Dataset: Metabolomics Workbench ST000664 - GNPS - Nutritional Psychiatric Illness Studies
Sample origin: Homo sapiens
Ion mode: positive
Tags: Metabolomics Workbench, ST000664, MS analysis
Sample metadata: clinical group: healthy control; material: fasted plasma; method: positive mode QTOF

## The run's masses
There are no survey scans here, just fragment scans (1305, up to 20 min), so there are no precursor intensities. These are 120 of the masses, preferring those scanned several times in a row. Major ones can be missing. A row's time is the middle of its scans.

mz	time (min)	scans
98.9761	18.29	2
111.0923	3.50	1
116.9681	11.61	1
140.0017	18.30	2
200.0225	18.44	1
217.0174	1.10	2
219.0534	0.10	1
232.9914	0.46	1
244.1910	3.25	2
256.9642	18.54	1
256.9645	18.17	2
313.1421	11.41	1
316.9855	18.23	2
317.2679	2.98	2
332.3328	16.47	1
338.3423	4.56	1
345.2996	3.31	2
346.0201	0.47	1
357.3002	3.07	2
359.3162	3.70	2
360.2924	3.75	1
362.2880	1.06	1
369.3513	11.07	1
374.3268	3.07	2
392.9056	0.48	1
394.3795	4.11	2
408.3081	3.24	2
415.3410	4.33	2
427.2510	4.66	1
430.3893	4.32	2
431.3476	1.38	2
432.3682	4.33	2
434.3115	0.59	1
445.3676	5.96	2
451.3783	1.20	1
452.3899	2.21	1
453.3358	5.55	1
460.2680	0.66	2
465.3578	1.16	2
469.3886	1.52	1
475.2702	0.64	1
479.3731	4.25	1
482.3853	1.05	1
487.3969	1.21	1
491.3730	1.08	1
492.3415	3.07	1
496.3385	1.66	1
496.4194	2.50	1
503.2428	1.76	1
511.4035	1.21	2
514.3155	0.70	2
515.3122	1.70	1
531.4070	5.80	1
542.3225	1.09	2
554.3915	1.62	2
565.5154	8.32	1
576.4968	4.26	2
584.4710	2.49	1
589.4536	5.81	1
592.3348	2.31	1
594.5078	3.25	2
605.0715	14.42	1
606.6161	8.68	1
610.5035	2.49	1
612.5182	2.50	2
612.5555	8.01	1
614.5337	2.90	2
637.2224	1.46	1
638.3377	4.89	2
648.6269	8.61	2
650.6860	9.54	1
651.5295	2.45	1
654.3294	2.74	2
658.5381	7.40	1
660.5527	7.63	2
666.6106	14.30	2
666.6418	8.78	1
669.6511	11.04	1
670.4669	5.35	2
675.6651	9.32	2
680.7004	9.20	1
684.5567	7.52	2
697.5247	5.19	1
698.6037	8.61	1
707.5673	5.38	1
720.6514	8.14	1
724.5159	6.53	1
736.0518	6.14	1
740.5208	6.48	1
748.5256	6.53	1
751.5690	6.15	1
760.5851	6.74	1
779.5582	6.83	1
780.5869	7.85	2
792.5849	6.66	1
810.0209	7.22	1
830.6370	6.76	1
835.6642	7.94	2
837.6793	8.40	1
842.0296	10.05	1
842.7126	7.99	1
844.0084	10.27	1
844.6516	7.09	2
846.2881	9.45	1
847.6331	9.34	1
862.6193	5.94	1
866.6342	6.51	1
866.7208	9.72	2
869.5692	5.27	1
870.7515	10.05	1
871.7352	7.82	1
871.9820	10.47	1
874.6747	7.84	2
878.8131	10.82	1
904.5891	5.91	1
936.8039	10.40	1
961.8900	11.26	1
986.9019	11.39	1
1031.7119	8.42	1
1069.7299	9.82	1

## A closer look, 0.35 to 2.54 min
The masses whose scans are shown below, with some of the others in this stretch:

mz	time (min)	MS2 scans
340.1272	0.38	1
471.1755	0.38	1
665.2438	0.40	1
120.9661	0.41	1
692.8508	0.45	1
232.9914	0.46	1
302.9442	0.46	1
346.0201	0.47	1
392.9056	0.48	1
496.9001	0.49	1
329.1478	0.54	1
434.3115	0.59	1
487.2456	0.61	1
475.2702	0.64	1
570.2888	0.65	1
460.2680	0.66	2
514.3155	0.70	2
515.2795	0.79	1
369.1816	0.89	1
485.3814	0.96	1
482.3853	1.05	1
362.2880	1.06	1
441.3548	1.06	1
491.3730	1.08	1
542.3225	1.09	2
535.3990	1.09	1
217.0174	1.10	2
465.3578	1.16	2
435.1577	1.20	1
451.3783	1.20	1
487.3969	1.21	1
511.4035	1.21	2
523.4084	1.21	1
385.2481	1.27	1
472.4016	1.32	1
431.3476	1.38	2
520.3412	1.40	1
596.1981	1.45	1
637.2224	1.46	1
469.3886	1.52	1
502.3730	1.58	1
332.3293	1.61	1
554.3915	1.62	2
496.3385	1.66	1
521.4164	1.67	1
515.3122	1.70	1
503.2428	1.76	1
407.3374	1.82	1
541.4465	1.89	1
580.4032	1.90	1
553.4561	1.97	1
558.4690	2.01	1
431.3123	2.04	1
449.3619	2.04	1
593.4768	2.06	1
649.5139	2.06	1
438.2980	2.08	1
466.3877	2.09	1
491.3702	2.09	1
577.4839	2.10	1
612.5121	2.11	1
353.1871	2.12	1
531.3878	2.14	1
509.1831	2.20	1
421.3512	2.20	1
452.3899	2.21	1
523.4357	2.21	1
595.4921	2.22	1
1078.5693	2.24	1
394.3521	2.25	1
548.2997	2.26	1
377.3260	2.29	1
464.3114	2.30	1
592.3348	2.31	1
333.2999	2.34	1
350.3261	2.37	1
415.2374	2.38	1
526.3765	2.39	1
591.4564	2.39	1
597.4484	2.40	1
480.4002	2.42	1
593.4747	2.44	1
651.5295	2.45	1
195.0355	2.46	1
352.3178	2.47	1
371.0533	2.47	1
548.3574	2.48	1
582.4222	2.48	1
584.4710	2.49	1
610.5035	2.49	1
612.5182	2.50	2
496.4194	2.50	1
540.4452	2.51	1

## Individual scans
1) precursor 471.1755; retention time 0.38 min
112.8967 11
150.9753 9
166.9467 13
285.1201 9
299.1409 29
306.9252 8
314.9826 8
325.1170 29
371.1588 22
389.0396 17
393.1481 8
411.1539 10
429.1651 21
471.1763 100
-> Ranked ion formulas (unconfirmed): C24H27N2O8+, score 0.33; C25H31N2O3S2+, score 0.10. Precursor loses C2H2O to 429.1651.

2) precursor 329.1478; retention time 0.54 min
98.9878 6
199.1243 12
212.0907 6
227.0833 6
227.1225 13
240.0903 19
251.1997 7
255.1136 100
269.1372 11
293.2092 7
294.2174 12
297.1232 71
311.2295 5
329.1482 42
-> Ion C18H21N2O4+, likely [M+H]+ of C18H20N2O4; structure open. (p = 0.75).
Assigned peaks: 199.1243 C13H15N2+ | 212.0907 C10H14NO4+ | 227.0833 C13H11N2O2+ | 240.0903 C14H12N2O2+• | 255.1136 C15H15N2O2+ | 297.1232 C17H17N2O3+ | 329.1482 precursor

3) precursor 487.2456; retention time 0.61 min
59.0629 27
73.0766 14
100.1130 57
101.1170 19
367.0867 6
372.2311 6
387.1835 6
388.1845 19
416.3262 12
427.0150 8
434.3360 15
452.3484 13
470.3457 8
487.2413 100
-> By mass alone: 100.1130 C6H14N+, 73.0766 C3H9N2+.

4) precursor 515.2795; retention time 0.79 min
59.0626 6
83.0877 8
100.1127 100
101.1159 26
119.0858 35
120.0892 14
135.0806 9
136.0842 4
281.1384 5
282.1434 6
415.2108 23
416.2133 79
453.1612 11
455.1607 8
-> By mass alone: 119.0858 C9H11+, 100.1127 C6H14N+.

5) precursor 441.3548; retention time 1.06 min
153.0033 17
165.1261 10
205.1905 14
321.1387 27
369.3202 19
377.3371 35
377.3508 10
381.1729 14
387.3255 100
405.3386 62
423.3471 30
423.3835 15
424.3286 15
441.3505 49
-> Tentative composition C26H49O5+. A better scan would help confirm this. (p = 0.72).
Assigned peaks: 387.3255 C26H43O2+ | 405.3386 C26H45O3+ | 423.3471 C26H47O4+

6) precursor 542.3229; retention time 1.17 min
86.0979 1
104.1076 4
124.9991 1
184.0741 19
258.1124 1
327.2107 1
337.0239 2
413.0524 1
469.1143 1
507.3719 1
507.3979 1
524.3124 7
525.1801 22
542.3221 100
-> Lipid: LPC 20:5 (C28H48NO7P, [M+H]+). The chain is known only by its carbons and double bonds.
Assigned peaks: 104.1076 C5H14NO+ | 124.9991 C2H6O4P+ | 184.0741 C5H15NO4P+ | 524.3124 C28H47NO6P+ | 542.3221 precursor

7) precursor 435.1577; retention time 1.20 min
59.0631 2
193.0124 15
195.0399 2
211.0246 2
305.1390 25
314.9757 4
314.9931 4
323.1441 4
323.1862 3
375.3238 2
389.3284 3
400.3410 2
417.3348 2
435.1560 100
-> Ranked ion formulas (unconfirmed): C21H27N2O6S+, score 0.09.

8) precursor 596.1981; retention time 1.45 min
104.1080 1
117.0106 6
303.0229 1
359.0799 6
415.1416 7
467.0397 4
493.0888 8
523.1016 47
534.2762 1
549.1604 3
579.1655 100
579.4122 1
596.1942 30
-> Ranked ion formulas (unconfirmed): C31H31N3NaO8+, score 0.13.

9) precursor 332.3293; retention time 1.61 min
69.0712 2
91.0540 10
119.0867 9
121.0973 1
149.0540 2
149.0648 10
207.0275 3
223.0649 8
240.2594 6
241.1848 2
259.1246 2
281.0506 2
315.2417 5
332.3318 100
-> Composition C23H42N+; not identified further. A better scan would help confirm this.

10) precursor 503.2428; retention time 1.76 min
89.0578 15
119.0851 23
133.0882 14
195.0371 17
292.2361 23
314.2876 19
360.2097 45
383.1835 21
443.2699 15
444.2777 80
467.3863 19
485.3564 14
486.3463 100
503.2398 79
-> By mass alone: 119.0851 C9H11+.

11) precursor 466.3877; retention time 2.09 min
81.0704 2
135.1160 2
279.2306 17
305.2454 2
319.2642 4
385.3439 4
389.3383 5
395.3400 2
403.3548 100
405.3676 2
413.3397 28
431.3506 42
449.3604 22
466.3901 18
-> Composition C28H52NO4+; not identified further. (p = 1.00).
Assigned peaks: 279.2306 C18H31O2+ | 413.3397 C28H45O2+ | 431.3506 C28H47O3+ | 449.3604 C28H49O4+ | 466.3901 precursor

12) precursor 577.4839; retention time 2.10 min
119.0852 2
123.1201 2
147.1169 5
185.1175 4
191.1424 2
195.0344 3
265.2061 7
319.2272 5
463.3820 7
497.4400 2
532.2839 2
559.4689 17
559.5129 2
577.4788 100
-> By mass alone: 147.1169 C11H15+, 119.0852 C9H11+.

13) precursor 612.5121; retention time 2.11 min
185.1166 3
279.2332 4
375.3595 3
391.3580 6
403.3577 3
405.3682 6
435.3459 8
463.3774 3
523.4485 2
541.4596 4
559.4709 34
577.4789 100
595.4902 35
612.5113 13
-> Precursor loses NH3 to 595.4902, H2O + NH3 to 577.4789.

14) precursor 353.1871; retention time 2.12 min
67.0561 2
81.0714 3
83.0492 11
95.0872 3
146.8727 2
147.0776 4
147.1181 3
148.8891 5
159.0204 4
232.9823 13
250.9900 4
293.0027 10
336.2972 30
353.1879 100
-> By mass alone: 147.1181 C11H15+.

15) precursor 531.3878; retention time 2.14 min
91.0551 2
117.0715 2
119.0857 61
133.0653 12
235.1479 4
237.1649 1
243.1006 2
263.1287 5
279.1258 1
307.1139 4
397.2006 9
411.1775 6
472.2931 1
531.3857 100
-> Ion C27H56NaO8+, likely [M+Na]+ of C27H56O8; structure open. Another ion of the same compound would help confirm this. (p = 0.75).
Assigned peaks: 119.0857 C9H11+ | 133.0653 C9H9O+ | 531.3857 precursor

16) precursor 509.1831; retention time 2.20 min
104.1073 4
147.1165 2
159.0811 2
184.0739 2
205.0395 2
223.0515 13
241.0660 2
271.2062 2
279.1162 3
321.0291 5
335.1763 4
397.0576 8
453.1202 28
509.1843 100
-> Precursor loses C4H8 to 453.1202. By mass alone: 147.1165 C11H15+, 104.1073 C5H14NO+.

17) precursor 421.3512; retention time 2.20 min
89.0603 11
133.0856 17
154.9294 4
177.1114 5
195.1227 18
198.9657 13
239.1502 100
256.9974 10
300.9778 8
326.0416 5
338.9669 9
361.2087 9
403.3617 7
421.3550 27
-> Ion C23H49O6+, likely [M+H]+ of C23H48O6; structure open. (p = 0.87).
Assigned peaks: 195.1227 C8H19O5+ | 239.1502 C10H23O6+ | 421.3550 precursor
Possible structures for C23H48O6 [M+H]+ (probability): 2-[2-[2-[2-(2-tridecoxyethoxy)ethoxy]ethoxy]ethoxy]ethanol, CCCCCCCCCCCCCOCCOCCOCCOCCOCCO, p=12% | CCCCCCCCCCCC(C)OCCOCCOCCOCCOCCO (in silico), p=3% | something else, p=85%

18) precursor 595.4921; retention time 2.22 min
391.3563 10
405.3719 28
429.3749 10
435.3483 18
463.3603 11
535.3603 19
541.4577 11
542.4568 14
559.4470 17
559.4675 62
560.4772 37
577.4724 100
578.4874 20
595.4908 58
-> Composition C36H67O6+; not identified further. A better scan would help confirm this.

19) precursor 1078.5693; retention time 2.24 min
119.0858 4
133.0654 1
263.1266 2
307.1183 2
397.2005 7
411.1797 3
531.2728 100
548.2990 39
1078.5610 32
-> Tentative composition C66H80NO12+. Another ion of the same compound would help confirm this. Much of the strong signal is not assigned to this ion.

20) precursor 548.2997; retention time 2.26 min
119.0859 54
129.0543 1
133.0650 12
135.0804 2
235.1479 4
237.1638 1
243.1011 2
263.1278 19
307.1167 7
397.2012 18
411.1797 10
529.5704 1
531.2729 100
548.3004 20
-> Ion C33H42NO6+, likely [M+NH4]+ of C33H38O6; structure open. (p = 0.90).
Assigned peaks: 119.0859 C9H11+ | 133.0650 C9H9O+ | 263.1278 C15H19O4+ | 307.1167 C16H19O6+ | 397.2012 C24H29O5+ | 411.1797 C24H27O6+ | 531.2729 C33H39O6+ | 548.3004 precursor

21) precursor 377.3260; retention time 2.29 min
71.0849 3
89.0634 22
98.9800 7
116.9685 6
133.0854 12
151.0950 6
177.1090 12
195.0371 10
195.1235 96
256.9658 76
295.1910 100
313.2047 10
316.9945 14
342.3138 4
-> Tentative composition C21H45O5+. A better scan would help confirm this.

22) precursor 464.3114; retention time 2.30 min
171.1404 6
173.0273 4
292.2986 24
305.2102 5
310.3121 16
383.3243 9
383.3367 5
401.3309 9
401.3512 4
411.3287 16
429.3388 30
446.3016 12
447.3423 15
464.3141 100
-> Composition C23H47NO6P+; not identified further. A better scan would help confirm this.

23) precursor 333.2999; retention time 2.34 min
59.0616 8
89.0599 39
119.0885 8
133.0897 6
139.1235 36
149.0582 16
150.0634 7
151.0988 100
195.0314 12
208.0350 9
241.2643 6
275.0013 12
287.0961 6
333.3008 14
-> Composition C19H41O4+; not identified further. A better scan would help confirm this.

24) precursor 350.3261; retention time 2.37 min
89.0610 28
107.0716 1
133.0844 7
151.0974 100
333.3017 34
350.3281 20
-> [M+NH4]+ of C19H40O4; a weak lead is 2-[2-(2-tridecoxyethoxy)ethoxy]ethanol, CCCCCCCCCCCCCOCCOCCOCCO or something close to it. (p = 0.51).
Assigned peaks: 151.0974 C6H15O4+ | 333.3017 C19H41O4+ | 350.3281 precursor

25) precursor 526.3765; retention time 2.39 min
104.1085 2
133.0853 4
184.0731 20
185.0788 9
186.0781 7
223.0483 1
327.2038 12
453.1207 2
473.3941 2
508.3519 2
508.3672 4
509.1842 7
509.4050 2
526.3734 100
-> Tentative composition C26H55NO7P+. The selected precursor is its M+2 isotope peak.

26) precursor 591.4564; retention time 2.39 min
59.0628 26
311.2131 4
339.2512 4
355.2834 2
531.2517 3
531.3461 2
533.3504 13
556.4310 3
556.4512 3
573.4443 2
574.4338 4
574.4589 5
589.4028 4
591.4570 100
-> Tentative composition C34H64NaO6+. Another ion of the same compound would help confirm this.

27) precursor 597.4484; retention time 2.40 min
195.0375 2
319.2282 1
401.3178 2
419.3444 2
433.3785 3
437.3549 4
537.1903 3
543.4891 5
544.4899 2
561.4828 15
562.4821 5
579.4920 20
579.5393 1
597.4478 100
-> Tentative composition C36H62NaO5+. Another ion of the same compound would help confirm this.

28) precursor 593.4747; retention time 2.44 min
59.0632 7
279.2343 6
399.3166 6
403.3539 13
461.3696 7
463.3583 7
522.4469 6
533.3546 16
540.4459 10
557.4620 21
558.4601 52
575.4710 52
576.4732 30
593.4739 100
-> Tentative composition C36H65O6+. This spectrum alone may not be enough to confirm it.

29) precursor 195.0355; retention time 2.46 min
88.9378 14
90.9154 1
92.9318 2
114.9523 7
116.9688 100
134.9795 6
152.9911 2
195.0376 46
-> Likely inorganic or metal-containing ion. (p = 0.80)

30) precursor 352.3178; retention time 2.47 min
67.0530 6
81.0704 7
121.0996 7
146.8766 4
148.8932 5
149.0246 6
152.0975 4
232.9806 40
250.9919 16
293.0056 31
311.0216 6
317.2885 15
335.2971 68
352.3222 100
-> Tentative composition C22H42NO2+. A better scan would help confirm this.

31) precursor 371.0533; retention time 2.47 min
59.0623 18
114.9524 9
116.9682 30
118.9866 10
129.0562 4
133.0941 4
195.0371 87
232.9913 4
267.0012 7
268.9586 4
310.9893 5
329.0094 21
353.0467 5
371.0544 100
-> Likely metal adduct ion. A better scan would help confirm this. (p = 0.76)

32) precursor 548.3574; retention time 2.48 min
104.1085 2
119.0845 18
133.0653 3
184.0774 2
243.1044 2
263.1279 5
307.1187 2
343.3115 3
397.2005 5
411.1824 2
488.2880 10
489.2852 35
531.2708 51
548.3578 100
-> Tentative composition C26H54NNaO7P+. The selected precursor is its M+2 isotope peak.

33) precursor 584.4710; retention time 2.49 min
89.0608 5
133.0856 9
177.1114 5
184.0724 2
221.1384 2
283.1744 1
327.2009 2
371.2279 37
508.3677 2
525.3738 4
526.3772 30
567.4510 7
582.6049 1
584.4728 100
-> [M+NH4]+ of C30H62O9; a weak lead is CCCCCCCCCCCCCCOCCOCCOCCOCCOCCOCCOCCOCCO or something close to it. (p = 0.51).
Assigned peaks: 89.0608 C4H9O2+ | 133.0856 C6H13O3+ | 177.1114 C8H17O4+ | 221.1384 C10H21O5+ | 327.2009 C14H31O8+ | 371.2279 C16H35O9+ | 567.4510 C30H63O9+ | 584.4728 precursor
Possible structures for C30H62O9 [M+NH4]+ (probability): CCCCCCCCCCCCCCOCCOCCOCCOCCOCCOCCOCCOCCO, p=39% | CCCCCCCCCCCCC(C)OCCOCCOCCOCCOCCOCCOCCOCCO (in silico), p=5% | something else, p=56%

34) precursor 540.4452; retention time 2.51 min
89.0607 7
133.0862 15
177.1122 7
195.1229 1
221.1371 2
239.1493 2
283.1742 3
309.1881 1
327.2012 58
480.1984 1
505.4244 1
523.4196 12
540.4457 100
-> Ion C28H62NO8+, likely [M+NH4]+ of C28H58O8; structure open. (p = 0.87).
Assigned peaks: 239.1493 C10H23O6+ | 283.1742 C12H27O7+ | 327.2012 C14H31O8+ | 523.4196 C28H59O8+ | 540.4457 precursor
Possible structures for C28H58O8 [M+NH4]+ (probability): CCCCCCCCCCCCCCOCCOCCOCCOCCOCCOCCOCCO, p=26% | CCCCCCCCCCCCC(C)OCCOCCOCCOCCOCCOCCOCCO (in silico), p=6% | something else, p=68%

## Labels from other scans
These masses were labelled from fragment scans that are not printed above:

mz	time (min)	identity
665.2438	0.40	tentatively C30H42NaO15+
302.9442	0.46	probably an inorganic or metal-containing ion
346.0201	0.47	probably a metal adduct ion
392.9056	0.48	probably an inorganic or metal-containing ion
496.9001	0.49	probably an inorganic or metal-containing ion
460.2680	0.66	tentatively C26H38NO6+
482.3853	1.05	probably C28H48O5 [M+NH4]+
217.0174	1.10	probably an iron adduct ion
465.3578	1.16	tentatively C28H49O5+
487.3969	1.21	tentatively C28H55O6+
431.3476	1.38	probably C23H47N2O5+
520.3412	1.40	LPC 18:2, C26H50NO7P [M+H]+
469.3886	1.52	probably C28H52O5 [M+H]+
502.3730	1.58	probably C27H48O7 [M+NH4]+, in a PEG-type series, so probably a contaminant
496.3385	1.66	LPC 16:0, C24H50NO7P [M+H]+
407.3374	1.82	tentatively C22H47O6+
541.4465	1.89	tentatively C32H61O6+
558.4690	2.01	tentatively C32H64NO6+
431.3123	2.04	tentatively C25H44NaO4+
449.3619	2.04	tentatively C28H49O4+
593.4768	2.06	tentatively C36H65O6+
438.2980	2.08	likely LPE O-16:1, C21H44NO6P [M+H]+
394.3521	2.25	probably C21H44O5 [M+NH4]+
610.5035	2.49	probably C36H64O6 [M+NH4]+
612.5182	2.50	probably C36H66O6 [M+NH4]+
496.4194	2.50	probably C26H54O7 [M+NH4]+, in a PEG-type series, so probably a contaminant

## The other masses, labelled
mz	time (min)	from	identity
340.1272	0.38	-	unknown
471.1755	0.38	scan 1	unknown
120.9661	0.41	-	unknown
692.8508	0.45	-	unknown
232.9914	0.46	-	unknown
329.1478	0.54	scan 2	probably C18H20N2O4 [M+H]+
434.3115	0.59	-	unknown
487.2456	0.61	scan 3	unknown
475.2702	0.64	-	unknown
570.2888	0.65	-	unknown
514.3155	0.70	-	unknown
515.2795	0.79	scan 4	unknown
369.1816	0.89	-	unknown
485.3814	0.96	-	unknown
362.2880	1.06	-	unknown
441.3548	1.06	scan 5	tentatively C26H49O5+
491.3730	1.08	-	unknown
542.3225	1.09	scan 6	LPC 20:5, C28H48NO7P [M+H]+
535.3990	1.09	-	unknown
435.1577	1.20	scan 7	unknown
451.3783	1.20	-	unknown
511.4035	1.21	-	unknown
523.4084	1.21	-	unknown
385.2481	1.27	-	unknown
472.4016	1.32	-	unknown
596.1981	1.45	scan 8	unknown
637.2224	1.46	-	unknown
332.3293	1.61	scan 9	probably C23H42N+
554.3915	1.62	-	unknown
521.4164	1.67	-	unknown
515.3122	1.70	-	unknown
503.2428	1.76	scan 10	unknown
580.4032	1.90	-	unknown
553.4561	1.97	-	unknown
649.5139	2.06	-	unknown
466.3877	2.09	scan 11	C28H52NO4+
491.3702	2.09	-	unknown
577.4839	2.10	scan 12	unknown
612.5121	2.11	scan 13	unknown
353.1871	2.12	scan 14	unknown
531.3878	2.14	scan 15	probably C27H56O8 [M+Na]+
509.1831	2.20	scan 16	unknown
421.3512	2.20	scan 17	probably C23H48O6 [M+H]+
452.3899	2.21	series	likely an ethoxylated polymer, one of a series 44.026 Da apart in neutral mass
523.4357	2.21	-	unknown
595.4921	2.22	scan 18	probably C36H67O6+
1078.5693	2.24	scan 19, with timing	probably [2M+NH4]+ of the molecule that gives 548.2997 (C33H38O6)
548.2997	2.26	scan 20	probably C33H38O6 [M+NH4]+
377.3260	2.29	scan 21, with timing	probably [M+H]+ of the molecule that gives 394.3521 (C21H44O5)
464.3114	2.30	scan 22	probably C23H47NO6P+
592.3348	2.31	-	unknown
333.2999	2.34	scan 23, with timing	probably [M+H]+ of the molecule that gives 350.3261 (tentatively 2-[2-(2-tridecoxyethoxy)ethoxy]ethanol or an isomer), usually a lab contaminant
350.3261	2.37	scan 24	tentatively 2-[2-(2-tridecoxyethoxy)ethoxy]ethanol or an isomer, C19H40O4 [M+NH4]+, usually a lab contaminant
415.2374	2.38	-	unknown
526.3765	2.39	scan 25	perhaps an isotope peak of C26H55NO7P+
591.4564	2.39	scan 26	tentatively C34H64NaO6+
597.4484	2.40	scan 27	tentatively C36H62NaO5+
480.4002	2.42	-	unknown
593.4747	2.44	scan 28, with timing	probably [M+H]+ of the molecule that gives 610.5035 (C36H64O6)
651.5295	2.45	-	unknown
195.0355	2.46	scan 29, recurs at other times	probably an inorganic or metal-containing ion (perhaps background, or a peak's tail)
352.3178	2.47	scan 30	tentatively C22H42NO2+
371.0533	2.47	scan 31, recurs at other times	probably a metal adduct ion (perhaps background, or a peak's tail)
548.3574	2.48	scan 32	perhaps an isotope peak of C26H54NNaO7P+
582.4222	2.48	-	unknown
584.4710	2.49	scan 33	tentatively CCCCCCCCCCCCCCOCCOCCOCCOCCOCCOCCOCCOCCO or an isomer, C30H62O9 [M+NH4]+, usually a lab contaminant
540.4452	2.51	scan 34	probably C28H58O8 [M+NH4]+, in a PEG-type series, so probably a contaminant

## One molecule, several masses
- At 2.25 min, 2 masses probably come from one molecule, C21H44O5: 394.3521 [M+NH4]+ and 377.3260 [M+H]+.
- At 2.26 min, 2 masses probably come from one molecule, C33H38O6: 548.2997 [M+NH4]+ and 1078.5693 [2M+NH4]+.
- At 2.37 min, 2 masses probably come from one molecule, tentatively 2-[2-(2-tridecoxyethoxy)ethoxy]ethanol or an isomer (C19H40O4), usually a lab contaminant: 350.3261 [M+NH4]+ and 333.2999 [M+H]+.
- At 2.49 min, 2 masses probably come from one molecule, C36H64O6: 610.5035 [M+NH4]+ and 593.4747 [M+H]+.